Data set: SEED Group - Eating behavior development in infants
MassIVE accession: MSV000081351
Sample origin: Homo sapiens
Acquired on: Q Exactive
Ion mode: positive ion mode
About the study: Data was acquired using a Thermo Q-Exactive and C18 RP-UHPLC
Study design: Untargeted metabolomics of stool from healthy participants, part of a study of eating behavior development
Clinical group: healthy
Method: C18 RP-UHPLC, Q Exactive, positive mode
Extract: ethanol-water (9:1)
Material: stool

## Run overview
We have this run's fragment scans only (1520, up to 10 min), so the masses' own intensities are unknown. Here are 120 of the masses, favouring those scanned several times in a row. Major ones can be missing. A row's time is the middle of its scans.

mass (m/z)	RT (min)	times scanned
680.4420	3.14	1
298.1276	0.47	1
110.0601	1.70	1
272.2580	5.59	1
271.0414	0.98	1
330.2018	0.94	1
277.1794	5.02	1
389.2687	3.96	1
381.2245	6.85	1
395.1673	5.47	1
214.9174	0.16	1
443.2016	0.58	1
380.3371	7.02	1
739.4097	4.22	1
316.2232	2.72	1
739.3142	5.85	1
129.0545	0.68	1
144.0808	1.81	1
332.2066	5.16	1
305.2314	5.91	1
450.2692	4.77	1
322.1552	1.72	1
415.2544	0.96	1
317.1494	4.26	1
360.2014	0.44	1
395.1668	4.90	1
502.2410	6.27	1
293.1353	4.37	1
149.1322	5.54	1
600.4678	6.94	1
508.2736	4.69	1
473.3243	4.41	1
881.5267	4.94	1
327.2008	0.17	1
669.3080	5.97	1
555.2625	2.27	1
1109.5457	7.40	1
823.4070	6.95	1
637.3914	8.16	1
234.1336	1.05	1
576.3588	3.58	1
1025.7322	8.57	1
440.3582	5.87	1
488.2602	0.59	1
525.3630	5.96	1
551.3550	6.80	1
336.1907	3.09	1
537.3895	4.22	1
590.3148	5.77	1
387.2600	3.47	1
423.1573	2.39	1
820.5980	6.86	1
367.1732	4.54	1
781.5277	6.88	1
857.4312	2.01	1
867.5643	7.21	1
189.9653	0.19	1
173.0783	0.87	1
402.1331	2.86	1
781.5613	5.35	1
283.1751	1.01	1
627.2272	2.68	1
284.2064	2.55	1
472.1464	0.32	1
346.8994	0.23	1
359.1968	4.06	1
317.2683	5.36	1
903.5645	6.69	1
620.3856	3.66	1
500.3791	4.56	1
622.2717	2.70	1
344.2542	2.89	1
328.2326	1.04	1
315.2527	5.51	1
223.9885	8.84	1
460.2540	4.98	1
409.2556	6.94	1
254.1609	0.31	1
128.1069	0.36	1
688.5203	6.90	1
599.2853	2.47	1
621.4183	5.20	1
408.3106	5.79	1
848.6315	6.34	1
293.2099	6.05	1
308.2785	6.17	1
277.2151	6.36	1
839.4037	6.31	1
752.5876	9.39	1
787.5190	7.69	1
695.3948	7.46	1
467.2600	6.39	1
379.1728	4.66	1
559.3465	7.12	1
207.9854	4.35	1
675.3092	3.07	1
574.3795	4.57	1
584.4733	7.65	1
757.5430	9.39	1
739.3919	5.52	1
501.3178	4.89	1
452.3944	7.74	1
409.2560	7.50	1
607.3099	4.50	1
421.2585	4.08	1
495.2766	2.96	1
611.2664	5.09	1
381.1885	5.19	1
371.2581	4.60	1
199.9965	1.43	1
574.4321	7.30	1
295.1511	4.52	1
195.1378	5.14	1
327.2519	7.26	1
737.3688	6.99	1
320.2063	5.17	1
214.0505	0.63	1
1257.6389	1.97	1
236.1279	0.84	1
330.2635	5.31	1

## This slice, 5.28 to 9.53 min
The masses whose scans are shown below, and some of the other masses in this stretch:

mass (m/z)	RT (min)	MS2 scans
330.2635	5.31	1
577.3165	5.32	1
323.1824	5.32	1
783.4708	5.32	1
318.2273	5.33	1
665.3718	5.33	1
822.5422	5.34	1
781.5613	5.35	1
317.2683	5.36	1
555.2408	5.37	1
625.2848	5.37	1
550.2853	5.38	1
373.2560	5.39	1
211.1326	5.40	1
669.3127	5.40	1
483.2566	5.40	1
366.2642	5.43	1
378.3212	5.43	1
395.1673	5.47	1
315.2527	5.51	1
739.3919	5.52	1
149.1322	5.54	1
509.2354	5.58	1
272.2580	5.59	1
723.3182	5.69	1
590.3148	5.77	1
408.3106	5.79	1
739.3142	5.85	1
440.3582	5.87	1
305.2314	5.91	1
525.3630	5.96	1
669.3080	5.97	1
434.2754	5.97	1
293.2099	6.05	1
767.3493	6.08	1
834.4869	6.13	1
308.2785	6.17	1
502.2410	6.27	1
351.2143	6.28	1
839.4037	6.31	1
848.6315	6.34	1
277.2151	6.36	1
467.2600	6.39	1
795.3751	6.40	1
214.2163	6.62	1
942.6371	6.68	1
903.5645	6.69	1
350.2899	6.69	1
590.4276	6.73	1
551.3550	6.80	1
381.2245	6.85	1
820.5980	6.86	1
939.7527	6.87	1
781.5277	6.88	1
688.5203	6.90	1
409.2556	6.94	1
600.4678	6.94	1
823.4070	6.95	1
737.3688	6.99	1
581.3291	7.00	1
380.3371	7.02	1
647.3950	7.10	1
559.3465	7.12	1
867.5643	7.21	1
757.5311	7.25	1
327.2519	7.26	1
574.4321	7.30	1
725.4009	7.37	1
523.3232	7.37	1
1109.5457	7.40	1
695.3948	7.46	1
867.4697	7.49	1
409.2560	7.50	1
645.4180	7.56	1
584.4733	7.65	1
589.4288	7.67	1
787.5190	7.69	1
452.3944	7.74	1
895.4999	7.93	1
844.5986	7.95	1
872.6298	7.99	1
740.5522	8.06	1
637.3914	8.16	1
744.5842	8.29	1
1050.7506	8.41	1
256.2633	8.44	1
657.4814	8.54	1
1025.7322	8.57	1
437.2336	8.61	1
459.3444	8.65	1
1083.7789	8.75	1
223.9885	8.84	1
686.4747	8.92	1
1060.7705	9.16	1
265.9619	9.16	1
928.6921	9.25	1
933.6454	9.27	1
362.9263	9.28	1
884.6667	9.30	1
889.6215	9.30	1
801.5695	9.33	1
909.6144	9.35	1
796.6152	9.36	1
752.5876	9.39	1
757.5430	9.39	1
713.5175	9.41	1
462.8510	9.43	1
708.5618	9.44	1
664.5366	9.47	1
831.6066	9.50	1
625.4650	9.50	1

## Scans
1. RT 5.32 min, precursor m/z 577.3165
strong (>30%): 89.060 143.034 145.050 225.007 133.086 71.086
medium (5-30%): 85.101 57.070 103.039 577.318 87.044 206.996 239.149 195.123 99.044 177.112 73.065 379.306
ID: Best ion formula, uncertain: C26H50NaO12+. Confidence 0.70.
Possible structures for C26H50O12 [M+Na]+ (probability): CCCCCCCC(=O)OCCOCCOCCOCCOCCOCCOCCOCCOCC(=O)O 0.33; CCCCC(CC)C(=O)OCCOCCOCCOCCOCCOCCOCCOCCOCC(=O)O 0.19; other 0.48
Peaks: 577.318 C26H50NaO12+ (precursor); 379.306 C20H43O6+; 239.149 C10H23O6+; 195.123 C8H19O5+; 177.112 C8H17O4+; 145.050 C6H9O4+; 143.034 C6H7O4+; 103.039 C4H7O3+; 99.044 C5H7O2+; 89.060 C4H9O2+; 87.044 C4H7O2+; 85.101 C6H13+; 73.065 C4H9O+; 71.086 C5H11+; 57.070 C4H9+

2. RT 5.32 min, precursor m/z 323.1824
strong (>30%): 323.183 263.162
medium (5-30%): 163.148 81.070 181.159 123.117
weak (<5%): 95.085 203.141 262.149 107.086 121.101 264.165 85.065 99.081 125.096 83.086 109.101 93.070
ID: Likely formula C16H28O5 ([M+Na]+, ion C16H28NaO5+). Confidence 0.77.
Peaks: 323.183 C16H28NaO5+ (precursor); 263.162 C14H24NaO3+ loss of C2H4O2; 203.141 C12H20NaO+; 181.159 C12H21O+; 163.148 C12H19+; 125.096 C8H13O+; 123.117 C9H15+; 121.101 C9H13+; 109.101 C8H13+; 107.086 C8H11+; 99.081 C6H11O+; 95.085 C7H11+; 93.070 C7H9+; 85.065 C5H9O+; 83.086 C6H11+; 81.070 C6H9+

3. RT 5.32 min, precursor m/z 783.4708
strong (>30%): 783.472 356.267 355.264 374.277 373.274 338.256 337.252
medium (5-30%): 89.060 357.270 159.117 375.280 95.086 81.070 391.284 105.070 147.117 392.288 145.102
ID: Tentatively CCCCCCCC(=O)OCCOCCOCCOCCOCCOCCOCCOCCOCCOCCOCCOCCOCCOCCO (C36H72O16, [M+Na]+). Another ion of the same compound would help confirm this. Confidence 0.61.
Peaks: 783.472 C36H72NaO16+ (precursor); 373.274 C24H37O3+; 355.264 C24H35O2+; 337.252 C24H33O+; 159.117 C12H15+; 147.117 C11H15+; 145.102 C11H13+; 105.070 C8H9+; 95.086 C7H11+; 89.060 C4H9O2+; 81.070 C6H9+

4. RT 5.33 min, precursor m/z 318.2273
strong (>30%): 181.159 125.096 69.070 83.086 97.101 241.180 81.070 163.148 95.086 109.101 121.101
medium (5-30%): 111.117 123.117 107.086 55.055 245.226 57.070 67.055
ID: Appears at about the same time as scan 2, and together they fit one molecule, C16H28O5, as [M+Na]+ there and [M+NH4]+ here. So this ion is probably C16H32NO5+.
Peaks: 241.180 C14H25O3+ loss of C2H7NO2; 181.159 C12H21O+; 163.148 C12H19+; 125.096 C8H13O+; 123.117 C9H15+; 121.101 C9H13+; 111.117 C8H15+; 109.101 C8H13+; 107.086 C8H11+; 97.101 C7H13+; 95.086 C7H11+; 83.086 C6H11+; 81.070 C6H9+; 69.070 C5H9+; 67.055 C5H7+; 57.070 C4H9+; 55.055 C4H7+

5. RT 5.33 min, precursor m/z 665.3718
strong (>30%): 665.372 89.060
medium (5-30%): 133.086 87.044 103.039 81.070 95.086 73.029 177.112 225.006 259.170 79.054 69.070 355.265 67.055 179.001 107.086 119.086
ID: Likely formula C30H58O14 ([M+Na]+, ion C30H58NaO14+). This scan alone may not settle the call. Confidence 0.91.
Possible structures for C30H58O14 [M+Na]+ (probability): CCCCCCCC(=O)OCCOCCOCCOCCOCCOCCOCCOCCOCCOCCOCC(=O)O 0.28; CCCCC(CC)C(=O)OCCOCCOCCOCCOCCOCCOCCOCCOCCOCCOCC(=O)O 0.09; other 0.63
Peaks: 665.372 C30H58NaO14+ (precursor); 355.265 C24H35O2+; 259.170 C17H23O2+; 177.112 C8H17O4+; 119.086 C9H11+; 107.086 C8H11+; 103.039 C4H7O3+; 95.086 C7H11+; 89.060 C4H9O2+; 87.044 C4H7O2+; 81.070 C6H9+; 79.054 C6H7+; 73.029 C3H5O2+; 69.070 C5H9+; 67.055 C5H7+

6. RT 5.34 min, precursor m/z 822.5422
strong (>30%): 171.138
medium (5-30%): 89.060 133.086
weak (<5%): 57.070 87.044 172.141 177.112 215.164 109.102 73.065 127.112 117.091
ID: Likely CCCCCCCC(=O)OCCOCCOCCOCCOCCOCCOCCOCCOCCOCCOCCOCCOCCOCCOCCO (C38H76O17, [M+NH4]+). Confidence 0.73.
Possible structures for C38H76O17 [M+NH4]+ (probability): CCCCCCCC(=O)OCCOCCOCCOCCOCCOCCOCCOCCOCCOCCOCCOCCOCCOCCOCCO 0.73; CCCCC(CC)C(=O)OCCOCCOCCOCCOCCOCCOCCOCCOCCOCCOCCOCCOCCOCCOCCO 0.04; other 0.23
Peaks: 171.138 C10H19O2+ (piece *CCOC(=O)CCCCCCC); 89.060 C4H9O2+ (piece *CCOCCO); 87.044 C4H7O2+; 57.070 C4H9+ (piece *CCCC)

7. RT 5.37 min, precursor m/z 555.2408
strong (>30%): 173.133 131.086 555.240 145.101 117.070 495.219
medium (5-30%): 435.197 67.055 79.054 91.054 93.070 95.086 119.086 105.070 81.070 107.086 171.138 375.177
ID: Likely formula C25H40O12 ([M+Na]+, ion C25H40NaO12+). Another ion of the same compound would help confirm this. Confidence 0.73.
Peaks: 555.240 C25H40NaO12+ (precursor); 495.219 C23H36NaO10+ loss of C2H4O2; 435.197 C21H32NaO8+; 375.177 C19H28NaO6+; 173.133 C13H17+; 171.138 C10H19O2+; 145.101 C11H13+; 131.086 C10H11+; 119.086 C9H11+; 117.070 C9H9+; 107.086 C8H11+; 105.070 C8H9+; 95.086 C7H11+; 93.070 C7H9+; 91.054 C7H7+; 81.070 C6H9+; 79.054 C6H7+; 67.055 C5H7+

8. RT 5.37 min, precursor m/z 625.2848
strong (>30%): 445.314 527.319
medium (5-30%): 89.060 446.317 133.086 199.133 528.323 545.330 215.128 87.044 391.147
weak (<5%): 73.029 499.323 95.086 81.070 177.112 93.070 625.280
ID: Likely formula C26H50O13S ([M+Na]+, ion C26H50NaO13S+). Another ion of the same compound would help confirm this. Confidence 0.89.
Peaks: 625.280 C26H50NaO13S+ (precursor); 545.330 C26H50NaO10+ loss of SO3; 527.319 C26H48NaO9+ loss of H2O4S; 499.323 C25H48NaO8+; 215.128 C11H19O4+; 199.133 C11H19O3+; 95.086 C7H11+; 89.060 C4H9O2+; 87.044 C4H7O2+; 81.070 C6H9+; 73.029 C3H5O2+

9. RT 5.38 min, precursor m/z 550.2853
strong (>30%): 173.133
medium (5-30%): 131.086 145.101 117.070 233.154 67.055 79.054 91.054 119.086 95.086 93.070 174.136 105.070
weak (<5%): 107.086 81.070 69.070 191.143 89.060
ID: Appears at about the same time as scan 7, and together they fit one molecule, C25H40O12, as [M+Na]+ there and [M+NH4]+ here. So this ion is probably C25H44NO12+.
Peaks: 233.154 C15H21O2+; 173.133 C13H17+; 145.101 C11H13+; 131.086 C10H11+; 119.086 C9H11+; 117.070 C9H9+; 107.086 C8H11+; 105.070 C8H9+; 95.086 C7H11+; 93.070 C7H9+; 91.054 C7H7+; 81.070 C6H9+; 79.054 C6H7+; 67.055 C5H7+

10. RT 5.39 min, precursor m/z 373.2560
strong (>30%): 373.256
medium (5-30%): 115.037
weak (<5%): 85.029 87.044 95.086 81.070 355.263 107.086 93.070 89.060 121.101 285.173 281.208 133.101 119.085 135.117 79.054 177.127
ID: Tentatively CCCCOCCOCCOCCOCCOCCOCCCC (C18H38O6, [M+Na]+). Another ion of the same compound would help confirm this. Confidence 0.56.
Peaks: 373.256 C18H38NaO6+ (precursor); 281.208 C15H30NaO3+ loss of C3H8O3; 177.127 C12H17O+; 135.117 C10H15+; 121.101 C9H13+; 119.085 C9H11+; 115.037 C3H8NaO3+; 107.086 C8H11+; 95.086 C7H11+; 93.070 C7H9+; 89.060 C4H9O2+; 87.044 C4H7O2+; 85.029 C4H5O2+; 81.070 C6H9+; 79.054 C6H7+

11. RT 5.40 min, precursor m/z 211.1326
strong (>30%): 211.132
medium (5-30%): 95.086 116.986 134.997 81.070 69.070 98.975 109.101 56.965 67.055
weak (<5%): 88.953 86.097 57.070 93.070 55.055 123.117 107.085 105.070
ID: Fragments with one fitting formula: 123.117 C9H15+, 109.101 C8H13+, 107.085 C8H11+, 105.070 C8H9+, 95.086 C7H11+, 93.070 C7H9+, 86.097 C5H12N+, 81.070 C6H9+, 69.070 C5H9+, 67.055 C5H7+, 57.070 C4H9+, 55.055 C4H7+. Commonly read as 86.097 (leucine or isoleucine immonium), though other structures fit.

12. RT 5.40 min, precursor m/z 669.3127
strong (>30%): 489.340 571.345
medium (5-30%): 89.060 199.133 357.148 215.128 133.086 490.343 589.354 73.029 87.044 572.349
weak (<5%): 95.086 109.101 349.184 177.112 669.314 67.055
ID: Likely formula C28H54O14S ([M+Na]+, ion C28H54NaO14S+). Another ion of the same compound would help confirm this. Confidence 0.87.
Peaks: 669.314 C28H54NaO14S+ (precursor); 589.354 C28H54NaO11+ loss of SO3; 571.345 C28H52NaO10+ loss of H2O4S; 215.128 C11H19O4+; 199.133 C11H19O3+; 109.101 C8H13+; 95.086 C7H11+; 89.060 C4H9O2+; 87.044 C4H7O2+; 73.029 C3H5O2+

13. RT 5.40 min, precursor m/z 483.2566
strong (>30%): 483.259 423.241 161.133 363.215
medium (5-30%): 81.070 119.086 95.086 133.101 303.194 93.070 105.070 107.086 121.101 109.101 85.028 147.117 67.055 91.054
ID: Losses from the precursor: C6H12O6 to 303.194. Fragments with one fitting formula: 161.133 C12H17+, 147.117 C11H15+, 121.101 C9H13+, 119.086 C9H11+, 109.101 C8H13+, 107.086 C8H11+, 105.070 C8H9+, 95.086 C7H11+, 93.070 C7H9+, 91.054 C7H7+, 85.028 C4H5O2+, 81.070 C6H9+, 67.055 C5H7+. Commonly read as 91.054 (benzyl or tropylium), though other structures fit.

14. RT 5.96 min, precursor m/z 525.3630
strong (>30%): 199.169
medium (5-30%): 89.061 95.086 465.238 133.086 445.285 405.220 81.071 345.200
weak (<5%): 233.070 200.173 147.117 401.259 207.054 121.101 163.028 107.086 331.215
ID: Likely formula C26H52O10 ([M+H]+, ion C26H53O10+). This scan alone may not settle the call. Confidence 0.72.
Possible structures for C26H52O10 [M+H]+ (probability): CCCCCCCCCC(=O)OCCOCCOCCOCCOCCOCCOCCOCCO 0.35; other 0.65
Peaks: 199.169 C12H23O2+; 147.117 C11H15+; 95.086 C7H11+

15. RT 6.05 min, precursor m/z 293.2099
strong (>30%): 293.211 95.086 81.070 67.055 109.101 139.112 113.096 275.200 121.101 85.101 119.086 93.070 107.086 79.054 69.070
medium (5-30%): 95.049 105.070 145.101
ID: Ion formula C18H29O3+; adduct and structure open. Confidence 0.99.
Peaks: 293.211 C18H29O3+ (precursor); 275.200 C18H27O2+ loss of H2O; 145.101 C11H13+; 139.112 C9H15O+; 121.101 C9H13+; 119.086 C9H11+; 113.096 C7H13O+; 109.101 C8H13+; 107.086 C8H11+; 105.070 C8H9+; 95.086 C7H11+; 95.049 C6H7O+; 93.070 C7H9+; 85.101 C6H13+; 81.070 C6H9+; 79.054 C6H7+; 69.070 C5H9+; 67.055 C5H7+

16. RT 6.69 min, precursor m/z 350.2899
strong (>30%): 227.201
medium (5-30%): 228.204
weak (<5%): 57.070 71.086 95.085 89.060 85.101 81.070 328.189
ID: Likely formula C18H36O5 ([M+NH4]+, ion C18H40NO5+). Much of the strong signal is not assigned to this ion.

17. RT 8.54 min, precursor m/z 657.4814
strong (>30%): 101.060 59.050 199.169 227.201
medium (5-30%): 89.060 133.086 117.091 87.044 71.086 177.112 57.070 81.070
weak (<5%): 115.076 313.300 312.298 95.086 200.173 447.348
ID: Fragments with one fitting formula: 117.091 C6H13O2+, 101.060 C5H9O2+, 89.060 C4H9O2+, 87.044 C4H7O2+, 81.070 C6H9+, 71.086 C5H11+, 59.050 C3H7O+, 57.070 C4H9+. Commonly read as 89.060 (polyethylene glycol unit), though other structures fit.

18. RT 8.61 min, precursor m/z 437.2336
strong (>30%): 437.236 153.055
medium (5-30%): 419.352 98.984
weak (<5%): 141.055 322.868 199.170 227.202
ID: Tentatively Nonaethylene glycol, OCCOCCOCCOCCOCCOCCOCCOCCOCCO (C18H38O10, [M+Na]+). Another ion of the same compound would help confirm this. Confidence 0.59.
Peaks: 437.236 C18H38NaO10+ (precursor); 153.055 C8H9O3+; 141.055 C7H9O3+

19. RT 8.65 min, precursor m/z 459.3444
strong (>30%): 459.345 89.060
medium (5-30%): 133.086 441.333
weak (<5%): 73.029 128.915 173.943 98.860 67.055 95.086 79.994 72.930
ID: Best ion formula, uncertain: C27H48NaO4+. Another ion of the same compound would help confirm this. Confidence 0.69.
Peaks: 459.345 C27H48NaO4+ (precursor); 441.333 C27H46NaO3+ loss of H2O; 95.086 C7H11+; 73.029 C3H5O2+; 67.055 C5H7+

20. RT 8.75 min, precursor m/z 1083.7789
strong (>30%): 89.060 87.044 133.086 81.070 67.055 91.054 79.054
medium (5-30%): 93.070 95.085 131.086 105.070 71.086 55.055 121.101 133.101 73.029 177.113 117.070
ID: Fragments with one fitting formula: 131.086 C10H11+, 121.101 C9H13+, 117.070 C9H9+, 105.070 C8H9+, 95.085 C7H11+, 93.070 C7H9+, 91.054 C7H7+, 89.060 C4H9O2+, 87.044 C4H7O2+, 81.070 C6H9+, 79.054 C6H7+, 73.029 C3H5O2+, 71.086 C5H11+, 67.055 C5H7+, 55.055 C4H7+. Commonly read as 91.054 (benzyl or tropylium), 89.060 (polyethylene glycol unit), though other structures fit.

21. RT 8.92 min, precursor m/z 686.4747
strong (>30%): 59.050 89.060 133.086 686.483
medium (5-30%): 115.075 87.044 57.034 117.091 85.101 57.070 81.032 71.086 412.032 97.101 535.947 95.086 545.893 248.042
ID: Tentatively the lipid PE 30:0 (C35H70NO8P, [M+Na]+). Another ion of the same compound would help confirm this. Confidence 0.56.
Peaks: 117.091 C6H13O2+; 115.075 C6H11O2+; 97.101 C7H13+; 95.086 C7H11+; 87.044 C4H7O2+; 85.101 C6H13+; 81.032 C3H6NaO+; 71.086 C5H11+; 59.050 C3H7O+; 57.070 C4H9+; 57.034 C3H5O+

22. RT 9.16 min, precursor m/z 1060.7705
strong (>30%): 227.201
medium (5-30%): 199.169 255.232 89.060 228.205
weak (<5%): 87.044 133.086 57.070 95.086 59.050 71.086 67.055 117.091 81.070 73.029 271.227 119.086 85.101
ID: Likely formula C54H106O18 ([M+NH4]+, ion C54H110NO18+). Confidence 0.75.
Possible structures for C54H106O18 [M+NH4]+ (probability): CCCCCCCCCCCC(=O)OCCOCCOCCOCCOCCOCCOCCOCCOCCOCCOCCOCCOCCOCCOCCOC(=O)CCCCCCCCCCC (in silico) 0.12; CCCCCCCCCCCCCC(=O)OCCOCCOCCOCCOCCOCCOCCOCCOCCOCCOCCOCCOCCOCCOCCOC(=O)CCCCCCCCC (in silico) 0.05; other 0.83
Peaks: 255.232 C16H31O2+; 227.201 C14H27O2+; 199.169 C12H23O2+; 89.060 C4H9O2+

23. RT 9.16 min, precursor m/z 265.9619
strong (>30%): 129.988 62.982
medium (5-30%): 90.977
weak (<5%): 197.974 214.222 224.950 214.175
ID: Reads as inorganic or metal-containing ion. Confidence 0.80.

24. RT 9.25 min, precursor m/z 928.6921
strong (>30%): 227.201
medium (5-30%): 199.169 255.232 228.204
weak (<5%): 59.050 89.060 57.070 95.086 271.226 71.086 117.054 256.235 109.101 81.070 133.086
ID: Tentatively CCCCCCCCCCCC(=O)OCCOCCOCCOCCOCCOCCOCCOCCOCCOCCOCCOCCOC(=O)CCCCCCCCCCC or a related isomer (C48H94O15, [M+NH4]+). Confidence 0.54.
Peaks: 255.232 C16H31O2+; 227.201 C14H27O2+; 199.169 C12H23O2+

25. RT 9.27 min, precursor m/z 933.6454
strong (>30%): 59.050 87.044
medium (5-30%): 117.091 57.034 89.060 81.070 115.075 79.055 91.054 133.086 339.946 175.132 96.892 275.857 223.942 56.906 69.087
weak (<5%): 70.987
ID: Comes out with scan 24, and together they fit one molecule, C48H94O15, as [M+NH4]+ there and [M+Na]+ here. Tentatively CCCCCCCCCCCC(=O)OCCOCCOCCOCCOCCOCCOCCOCCOCCOCCOCCOCCOC(=O)CCCCCCCCCCC or a related isomer (C48H94O15, [M+Na]+). This scan alone may not settle the call. Confidence 0.59.
Peaks: 175.132 C9H19O3+; 117.091 C6H13O2+; 115.075 C6H11O2+; 91.054 C7H7+; 89.060 C4H9O2+; 87.044 C4H7O2+; 81.070 C6H9+; 79.055 C6H7+; 59.050 C3H7O+; 57.034 C3H5O+

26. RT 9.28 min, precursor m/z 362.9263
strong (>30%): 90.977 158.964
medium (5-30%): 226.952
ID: Reads as salt cluster ion. Confidence 0.94.

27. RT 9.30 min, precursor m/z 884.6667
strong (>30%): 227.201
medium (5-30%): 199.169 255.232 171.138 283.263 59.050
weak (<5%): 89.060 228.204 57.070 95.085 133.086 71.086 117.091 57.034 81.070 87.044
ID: Likely formula C46H90O14 ([M+NH4]+, ion C46H94NO14+). Confidence 0.95.
Peaks: 283.263 C18H35O2+; 255.232 C16H31O2+; 227.201 C14H27O2+; 199.169 C12H23O2+; 171.138 C10H19O2+; 89.060 C4H9O2+; 59.050 C3H7O+

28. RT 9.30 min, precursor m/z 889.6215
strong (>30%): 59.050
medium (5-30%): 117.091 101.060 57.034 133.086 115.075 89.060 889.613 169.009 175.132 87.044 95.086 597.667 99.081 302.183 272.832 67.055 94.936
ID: Appears at about the same time as scan 27, and together they fit one molecule, C46H90O14, as [M+NH4]+ there and [M+Na]+ here. Tentatively CCCCCCCCCCCC(=O)OCCOCCOCCOCCOCCOCCOCCOCCOCCOCCOCCOC(=O)CCCCCCCCCCC or a related isomer (C46H90O14, [M+Na]+). This scan alone may not settle the call. Confidence 0.62.
Peaks: 889.613 C46H90NaO14+ (precursor); 175.132 C9H19O3+; 117.091 C6H13O2+; 115.075 C6H11O2+; 101.060 C5H9O2+; 99.081 C6H11O+; 95.086 C7H11+; 89.060 C4H9O2+; 87.044 C4H7O2+; 67.055 C5H7+; 59.050 C3H7O+; 57.034 C3H5O+

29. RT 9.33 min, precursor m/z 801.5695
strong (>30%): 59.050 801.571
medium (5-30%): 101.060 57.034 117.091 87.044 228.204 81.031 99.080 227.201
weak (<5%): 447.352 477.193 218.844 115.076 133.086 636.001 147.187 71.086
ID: Likely formula C42H82O12 ([M+Na]+, ion C42H82NaO12+). Another ion of the same compound would help confirm this. Confidence 0.77.
Peaks: 801.571 C42H82NaO12+ (precursor); 477.193 C19H34NaO12+; 227.201 C14H27O2+; 117.091 C6H13O2+; 115.076 C6H11O2+; 101.060 C5H9O2+; 99.080 C6H11O+; 87.044 C4H7O2+; 81.031 C3H6NaO+; 59.050 C3H7O+; 57.034 C3H5O+

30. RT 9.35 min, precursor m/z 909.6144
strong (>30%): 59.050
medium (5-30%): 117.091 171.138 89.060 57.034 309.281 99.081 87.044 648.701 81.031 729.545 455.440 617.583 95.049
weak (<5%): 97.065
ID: Fragments with one fitting formula: 171.138 C10H19O2+, 117.091 C6H13O2+, 99.081 C6H11O+, 89.060 C4H9O2+, 87.044 C4H7O2+, 59.050 C3H7O+, 57.034 C3H5O+.

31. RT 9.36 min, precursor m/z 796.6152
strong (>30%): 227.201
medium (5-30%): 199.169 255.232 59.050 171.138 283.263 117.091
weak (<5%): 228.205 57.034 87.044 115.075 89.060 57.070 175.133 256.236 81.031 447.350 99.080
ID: Appears at about the same time as scan 29, and together they fit one molecule, C42H82O12, as [M+Na]+ there and [M+NH4]+ here. Tentatively CCCCCCCCCCCC(=O)OCCOCCOCCOCCOCCOCCOCCOCCOCCOC(=O)CCCCCCCCCCC or a related isomer (C42H82O12, [M+NH4]+). This scan alone may not settle the call. Confidence 0.52.
Peaks: 283.263 C18H35O2+; 255.232 C16H31O2+; 227.201 C14H27O2+; 199.169 C12H23O2+; 171.138 C10H19O2+; 117.091 C6H13O2+; 59.050 C3H7O+

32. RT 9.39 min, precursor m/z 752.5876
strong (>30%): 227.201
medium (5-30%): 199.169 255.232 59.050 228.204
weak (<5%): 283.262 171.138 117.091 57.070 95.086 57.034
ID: Tentatively CCCCCCCCCCCC(=O)OCCOCCOCCOCCOCCOCCOCCOCCOC(=O)CCCCCCCCCCC or a related isomer (C40H78O11, [M+NH4]+). Confidence 0.52. Likely class: Glycerolipids.
Peaks: 255.232 C16H31O2+; 227.201 C14H27O2+; 199.169 C12H23O2+; 59.050 C3H7O+

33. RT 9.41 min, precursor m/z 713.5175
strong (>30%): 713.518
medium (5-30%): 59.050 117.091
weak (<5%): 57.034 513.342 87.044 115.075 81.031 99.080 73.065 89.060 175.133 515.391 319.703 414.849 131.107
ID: Tentatively CCCCCCCCCCCC(=O)OCCOCCOCCOCCOCCOCCOCCOC(=O)CCCCCCCCCCC or a related isomer (C38H74O10, [M+Na]+). Another ion of the same compound would help confirm this. Confidence 0.55.
Peaks: 713.518 C38H74NaO10+ (precursor); 513.342 C26H50NaO8+; 117.091 C6H13O2+; 115.075 C6H11O2+; 99.080 C6H11O+; 87.044 C4H7O2+; 81.031 C3H6NaO+; 73.065 C4H9O+; 59.050 C3H7O+; 57.034 C3H5O+

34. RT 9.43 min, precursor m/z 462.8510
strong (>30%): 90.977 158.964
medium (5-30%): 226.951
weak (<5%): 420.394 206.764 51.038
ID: Likely salt cluster ion: C4H8O10Cl2Na6K+. Confidence 0.87.

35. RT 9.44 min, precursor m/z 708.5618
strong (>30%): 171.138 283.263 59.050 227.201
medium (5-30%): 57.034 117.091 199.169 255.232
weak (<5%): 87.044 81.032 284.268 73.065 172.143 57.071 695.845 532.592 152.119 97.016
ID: Elutes with scan 33, and the two masses fit one molecule, C38H74O10, as [M+Na]+ there and [M+NH4]+ here. That would make the ion C38H78NO10+.
Peaks: 283.263 C18H35O2+; 255.232 C16H31O2+; 227.201 C14H27O2+; 199.169 C12H23O2+; 171.138 C10H19O2+; 117.091 C6H13O2+; 87.044 C4H7O2+; 59.050 C3H7O+; 57.034 C3H5O+

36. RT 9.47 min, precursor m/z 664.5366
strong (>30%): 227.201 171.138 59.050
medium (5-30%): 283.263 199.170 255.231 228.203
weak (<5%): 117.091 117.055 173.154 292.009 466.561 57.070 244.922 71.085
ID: Tentatively CCCCCCCCCCCCCCCC(=O)OCCOCCOCCOCCOCCOCCOC(=O)CCCCCCC or a related isomer (C36H70O9, [M+NH4]+). Confidence 0.52.
Possible structures for C36H70O9 [M+NH4]+ (probability): CCCCCCCCCCCCCCCC(=O)OCCOCCOCCOCCOCCOCCOC(=O)CCCCCCC 0.29; CCCCCCCCCCCC(=O)OCCOCCOCCOCCOCCOCCOC(=O)CCCCCCCCCCC 0.28; CCCCCCCCCCCCCC(=O)OCCOCCOCCOCCOCCOCCOC(=O)CCCCCCCCC (in silico) 0.04; other 0.39
Peaks: 283.263 C18H35O2+; 255.231 C16H31O2+; 227.201 C14H27O2+; 199.170 C12H23O2+; 171.138 C10H19O2+; 59.050 C3H7O+

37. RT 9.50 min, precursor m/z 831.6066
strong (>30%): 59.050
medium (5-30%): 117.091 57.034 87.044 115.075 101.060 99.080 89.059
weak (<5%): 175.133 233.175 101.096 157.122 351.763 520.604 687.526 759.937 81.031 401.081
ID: Likely CC(O)COC(C)COC(C)COC(C)COC(C)COC(C)COC(C)COC(C)COC(C)COC(C)COC(C)COC(C)COC(C)COC(C)CO (C42H86O15, [M+H]+). Confidence 0.76.
Possible structures for C42H86O15 [M+H]+ (probability): CC(O)COC(C)COC(C)COC(C)COC(C)COC(C)COC(C)COC(C)COC(C)COC(C)COC(C)COC(C)COC(C)COC(C)CO 0.76; other 0.24
Peaks: 233.175 C12H25O4+; 175.133 C9H19O3+; 117.091 C6H13O2+; 115.075 C6H11O2+; 101.096 C6H13O+; 101.060 C5H9O2+; 99.080 C6H11O+; 89.059 C4H9O2+ (piece *COC(C)CO); 87.044 C4H7O2+; 59.050 C3H7O+; 57.034 C3H5O+

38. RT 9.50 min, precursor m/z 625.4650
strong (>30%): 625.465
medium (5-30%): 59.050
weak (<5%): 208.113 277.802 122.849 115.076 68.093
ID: Tentatively CCCCCCCCCCCCCCCC(=O)OCCOCCOCCOCCOCCOC(=O)CCCCCCC or a related isomer (C34H66O8, [M+Na]+). Another ion of the same compound would help confirm this. Confidence 0.52.
Peaks: 625.465 C34H66NaO8+ (precursor); 115.076 C6H11O2+; 59.050 C3H7O+

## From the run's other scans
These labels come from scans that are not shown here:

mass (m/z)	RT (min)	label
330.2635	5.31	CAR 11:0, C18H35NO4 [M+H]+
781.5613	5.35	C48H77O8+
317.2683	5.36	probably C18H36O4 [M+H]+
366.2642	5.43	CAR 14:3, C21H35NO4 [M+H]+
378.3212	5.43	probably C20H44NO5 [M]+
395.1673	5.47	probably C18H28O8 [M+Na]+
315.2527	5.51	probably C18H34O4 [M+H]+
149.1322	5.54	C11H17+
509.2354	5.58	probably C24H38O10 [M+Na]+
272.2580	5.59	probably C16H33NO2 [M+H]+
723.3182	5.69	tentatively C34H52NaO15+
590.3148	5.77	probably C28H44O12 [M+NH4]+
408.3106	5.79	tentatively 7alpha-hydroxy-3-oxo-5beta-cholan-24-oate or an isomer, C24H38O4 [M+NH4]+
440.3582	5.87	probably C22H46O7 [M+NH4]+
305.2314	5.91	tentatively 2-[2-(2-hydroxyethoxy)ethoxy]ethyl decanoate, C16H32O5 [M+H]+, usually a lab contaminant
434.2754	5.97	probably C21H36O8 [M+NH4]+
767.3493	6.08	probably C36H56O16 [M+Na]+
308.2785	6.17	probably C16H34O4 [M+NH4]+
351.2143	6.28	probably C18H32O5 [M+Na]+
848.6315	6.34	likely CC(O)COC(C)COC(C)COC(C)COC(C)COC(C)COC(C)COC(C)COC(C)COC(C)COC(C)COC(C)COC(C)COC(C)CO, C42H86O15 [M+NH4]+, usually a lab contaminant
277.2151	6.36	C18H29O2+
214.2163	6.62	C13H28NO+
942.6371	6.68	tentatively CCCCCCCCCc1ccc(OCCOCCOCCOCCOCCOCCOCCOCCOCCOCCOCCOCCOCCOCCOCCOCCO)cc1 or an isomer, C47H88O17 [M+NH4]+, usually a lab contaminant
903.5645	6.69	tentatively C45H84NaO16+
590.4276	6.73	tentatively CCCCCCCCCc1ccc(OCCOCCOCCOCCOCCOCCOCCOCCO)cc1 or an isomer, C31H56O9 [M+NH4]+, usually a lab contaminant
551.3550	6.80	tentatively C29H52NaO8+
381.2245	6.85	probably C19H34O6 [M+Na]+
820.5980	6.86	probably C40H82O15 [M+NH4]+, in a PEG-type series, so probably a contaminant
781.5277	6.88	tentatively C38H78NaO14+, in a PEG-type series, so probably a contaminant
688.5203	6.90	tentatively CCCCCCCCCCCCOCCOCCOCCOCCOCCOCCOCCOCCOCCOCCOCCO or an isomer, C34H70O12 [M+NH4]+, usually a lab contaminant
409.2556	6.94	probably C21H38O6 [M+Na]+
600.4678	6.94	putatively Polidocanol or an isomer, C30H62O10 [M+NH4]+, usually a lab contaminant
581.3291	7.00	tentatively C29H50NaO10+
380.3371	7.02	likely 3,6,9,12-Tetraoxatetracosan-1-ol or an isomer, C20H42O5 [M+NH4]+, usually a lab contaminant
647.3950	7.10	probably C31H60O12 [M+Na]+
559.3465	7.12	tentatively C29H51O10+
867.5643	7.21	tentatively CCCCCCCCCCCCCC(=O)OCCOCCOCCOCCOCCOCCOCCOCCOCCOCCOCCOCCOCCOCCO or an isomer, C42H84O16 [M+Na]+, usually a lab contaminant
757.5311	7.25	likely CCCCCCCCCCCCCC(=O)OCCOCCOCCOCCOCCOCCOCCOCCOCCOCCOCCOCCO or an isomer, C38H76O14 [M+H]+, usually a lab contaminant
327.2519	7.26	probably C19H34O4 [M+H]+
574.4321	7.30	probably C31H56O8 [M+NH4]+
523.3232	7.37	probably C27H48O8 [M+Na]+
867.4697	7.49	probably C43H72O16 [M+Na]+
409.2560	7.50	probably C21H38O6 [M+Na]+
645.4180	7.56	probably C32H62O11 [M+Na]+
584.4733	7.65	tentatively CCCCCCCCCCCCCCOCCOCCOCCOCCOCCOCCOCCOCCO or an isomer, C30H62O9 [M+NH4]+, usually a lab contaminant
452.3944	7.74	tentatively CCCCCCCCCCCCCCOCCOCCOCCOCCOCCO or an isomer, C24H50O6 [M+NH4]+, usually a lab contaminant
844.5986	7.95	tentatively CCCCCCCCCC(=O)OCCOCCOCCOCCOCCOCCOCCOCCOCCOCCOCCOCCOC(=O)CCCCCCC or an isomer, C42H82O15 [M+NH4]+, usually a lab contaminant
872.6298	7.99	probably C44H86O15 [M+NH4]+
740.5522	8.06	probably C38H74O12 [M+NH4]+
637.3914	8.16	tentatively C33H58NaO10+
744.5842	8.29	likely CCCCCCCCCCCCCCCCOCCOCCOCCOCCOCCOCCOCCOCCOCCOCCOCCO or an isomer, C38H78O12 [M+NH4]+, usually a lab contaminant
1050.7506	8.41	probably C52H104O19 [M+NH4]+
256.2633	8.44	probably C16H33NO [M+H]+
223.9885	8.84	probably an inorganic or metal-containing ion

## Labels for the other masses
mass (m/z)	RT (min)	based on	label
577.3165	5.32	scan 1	tentatively C26H50NaO12+
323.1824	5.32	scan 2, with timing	probably [M+Na]+ of the molecule that gives 318.2273 (C16H28O5)
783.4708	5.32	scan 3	tentatively CCCCCCCC(=O)OCCOCCOCCOCCOCCOCCOCCOCCOCCOCCOCCOCCOCCOCCO, C36H72O16 [M+Na]+, usually a lab contaminant
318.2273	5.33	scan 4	probably C16H28O5 [M+NH4]+
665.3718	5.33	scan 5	probably C30H58O14 [M+Na]+
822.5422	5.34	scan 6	likely CCCCCCCC(=O)OCCOCCOCCOCCOCCOCCOCCOCCOCCOCCOCCOCCOCCOCCOCCO, C38H76O17 [M+NH4]+, usually a lab contaminant
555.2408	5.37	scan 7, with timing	probably [M+Na]+ of the molecule that gives 550.2853 (C25H40O12)
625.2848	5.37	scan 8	probably C26H50O13S [M+Na]+
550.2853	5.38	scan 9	probably C25H40O12 [M+NH4]+
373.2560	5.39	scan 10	tentatively CCCCOCCOCCOCCOCCOCCOCCCC, C18H38O6 [M+Na]+, usually a lab contaminant
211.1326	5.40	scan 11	unlabelled
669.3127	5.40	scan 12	probably C28H54O14S [M+Na]+
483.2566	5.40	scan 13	unlabelled
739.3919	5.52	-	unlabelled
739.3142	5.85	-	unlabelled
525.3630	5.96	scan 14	probably C26H52O10 [M+H]+
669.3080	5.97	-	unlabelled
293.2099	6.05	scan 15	C18H29O3+
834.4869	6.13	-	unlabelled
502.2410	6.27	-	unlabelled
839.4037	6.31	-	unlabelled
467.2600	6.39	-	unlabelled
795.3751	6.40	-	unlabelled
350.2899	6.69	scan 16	probably C18H36O5 [M+NH4]+ (the spectrum may be mixed)
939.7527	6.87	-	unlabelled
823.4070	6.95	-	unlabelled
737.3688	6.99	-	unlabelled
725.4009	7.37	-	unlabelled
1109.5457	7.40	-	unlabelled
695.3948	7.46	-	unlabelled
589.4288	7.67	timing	probably [M+Na]+ of the molecule that gives 584.4733 (tentatively CCCCCCCCCCCCCCOCCOCCOCCOCCOCCOCCOCCOCCO or an isomer), usually a lab contaminant
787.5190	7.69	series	probably a PEG-type polymer or detergent, in a series 44.026 Da apart in neutral mass
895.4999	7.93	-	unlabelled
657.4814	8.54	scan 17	unlabelled
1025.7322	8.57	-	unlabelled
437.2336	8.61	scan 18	tentatively Nonaethylene glycol, C18H38O10 [M+Na]+, usually a lab contaminant
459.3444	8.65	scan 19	tentatively C27H48NaO4+
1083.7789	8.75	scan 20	unlabelled
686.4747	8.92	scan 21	tentatively PE 30:0, C35H70NO8P [M+Na]+
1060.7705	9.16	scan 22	probably C54H106O18 [M+NH4]+
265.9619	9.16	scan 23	probably an inorganic or metal-containing ion
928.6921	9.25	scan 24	tentatively CCCCCCCCCCCC(=O)OCCOCCOCCOCCOCCOCCOCCOCCOCCOCCOCCOCCOC(=O)CCCCCCCCCCC or an isomer, C48H94O15 [M+NH4]+, usually a lab contaminant
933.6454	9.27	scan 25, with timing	probably [M+Na]+ of the molecule that gives 928.6921 (C48H94O15), usually a lab contaminant
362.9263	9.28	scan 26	probably a salt cluster ion
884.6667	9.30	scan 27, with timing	probably [M+NH4]+ of the molecule that gives 889.6215 (C46H90O14), usually a lab contaminant
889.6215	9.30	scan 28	tentatively CCCCCCCCCCCC(=O)OCCOCCOCCOCCOCCOCCOCCOCCOCCOCCOCCOC(=O)CCCCCCCCCCC or an isomer, C46H90O14 [M+Na]+, usually a lab contaminant
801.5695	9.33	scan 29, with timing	probably [M+Na]+ of the molecule that gives 796.6152 (C42H82O12), usually a lab contaminant
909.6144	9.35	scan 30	unlabelled
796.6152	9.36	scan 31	tentatively CCCCCCCCCCCC(=O)OCCOCCOCCOCCOCCOCCOCCOCCOCCOC(=O)CCCCCCCCCCC or an isomer, C42H82O12 [M+NH4]+, usually a lab contaminant
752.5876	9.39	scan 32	tentatively CCCCCCCCCCCC(=O)OCCOCCOCCOCCOCCOCCOCCOCCOC(=O)CCCCCCCCCCC or an isomer, C40H78O11 [M+NH4]+, usually a lab contaminant
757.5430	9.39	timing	probably [M+Na]+ of the molecule that gives 752.5876 (C40H78O11), usually a lab contaminant
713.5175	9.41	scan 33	tentatively CCCCCCCCCCCC(=O)OCCOCCOCCOCCOCCOCCOCCOC(=O)CCCCCCCCCCC or an isomer, C38H74O10 [M+Na]+, usually a lab contaminant
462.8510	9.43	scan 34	probably a salt cluster ion
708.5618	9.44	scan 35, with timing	probably [M+NH4]+ of the molecule that gives 713.5175 (C38H74O10), usually a lab contaminant
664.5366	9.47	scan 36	tentatively CCCCCCCCCCCCCCCC(=O)OCCOCCOCCOCCOCCOCCOC(=O)CCCCCCC or an isomer, C36H70O9 [M+NH4]+, usually a lab contaminant
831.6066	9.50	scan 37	likely CC(O)COC(C)COC(C)COC(C)COC(C)COC(C)COC(C)COC(C)COC(C)COC(C)COC(C)COC(C)COC(C)COC(C)CO, C42H86O15 [M+H]+, usually a lab contaminant
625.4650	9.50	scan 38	tentatively CCCCCCCCCCCCCCCC(=O)OCCOCCOCCOCCOCCOC(=O)CCCCCCC or an isomer, C34H66O8 [M+Na]+, usually a lab contaminant

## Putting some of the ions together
- At 5.33 min, 2 masses probably come from one molecule, C16H28O5: 318.2273 [M+NH4]+ and 323.1824 [M+Na]+.
- At 5.38 min, 2 masses probably come from one molecule, C25H40O12: 550.2853 [M+NH4]+ and 555.2408 [M+Na]+.
- At 7.65 min, 2 masses probably come from one molecule, tentatively CCCCCCCCCCCCCCOCCOCCOCCOCCOCCOCCOCCOCCO or an isomer (C30H62O9), usually a lab contaminant: 584.4733 [M+NH4]+ and 589.4288 [M+Na]+.
- At 9.25 min, 2 masses probably come from one molecule, tentatively CCCCCCCCCCCC(=O)OCCOCCOCCOCCOCCOCCOCCOCCOCCOCCOCCOCCOC(=O)CCCCCCCCCCC or an isomer (C48H94O15), usually a lab contaminant: 928.6921 [M+NH4]+ and 933.6454 [M+Na]+.
- At 9.30 min, 2 masses probably come from one molecule, tentatively CCCCCCCCCCCC(=O)OCCOCCOCCOCCOCCOCCOCCOCCOCCOCCOCCOC(=O)CCCCCCCCCCC or an isomer (C46H90O14), usually a lab contaminant: 889.6215 [M+Na]+ and 884.6667 [M+NH4]+.
- At 9.36 min, 2 masses probably come from one molecule, tentatively CCCCCCCCCCCC(=O)OCCOCCOCCOCCOCCOCCOCCOCCOCCOC(=O)CCCCCCCCCCC or an isomer (C42H82O12), usually a lab contaminant: 796.6152 [M+NH4]+ and 801.5695 [M+Na]+.
- At 9.39 min, 2 masses probably come from one molecule, tentatively CCCCCCCCCCCC(=O)OCCOCCOCCOCCOCCOCCOCCOCCOC(=O)CCCCCCCCCCC or an isomer (C40H78O11), usually a lab contaminant: 752.5876 [M+NH4]+ and 757.5430 [M+Na]+.
- At 9.41 min, 2 masses probably come from one molecule, tentatively CCCCCCCCCCCC(=O)OCCOCCOCCOCCOCCOCCOCCOC(=O)CCCCCCCCCCC or an isomer (C38H74O10), usually a lab contaminant: 713.5175 [M+Na]+ and 708.5618 [M+NH4]+.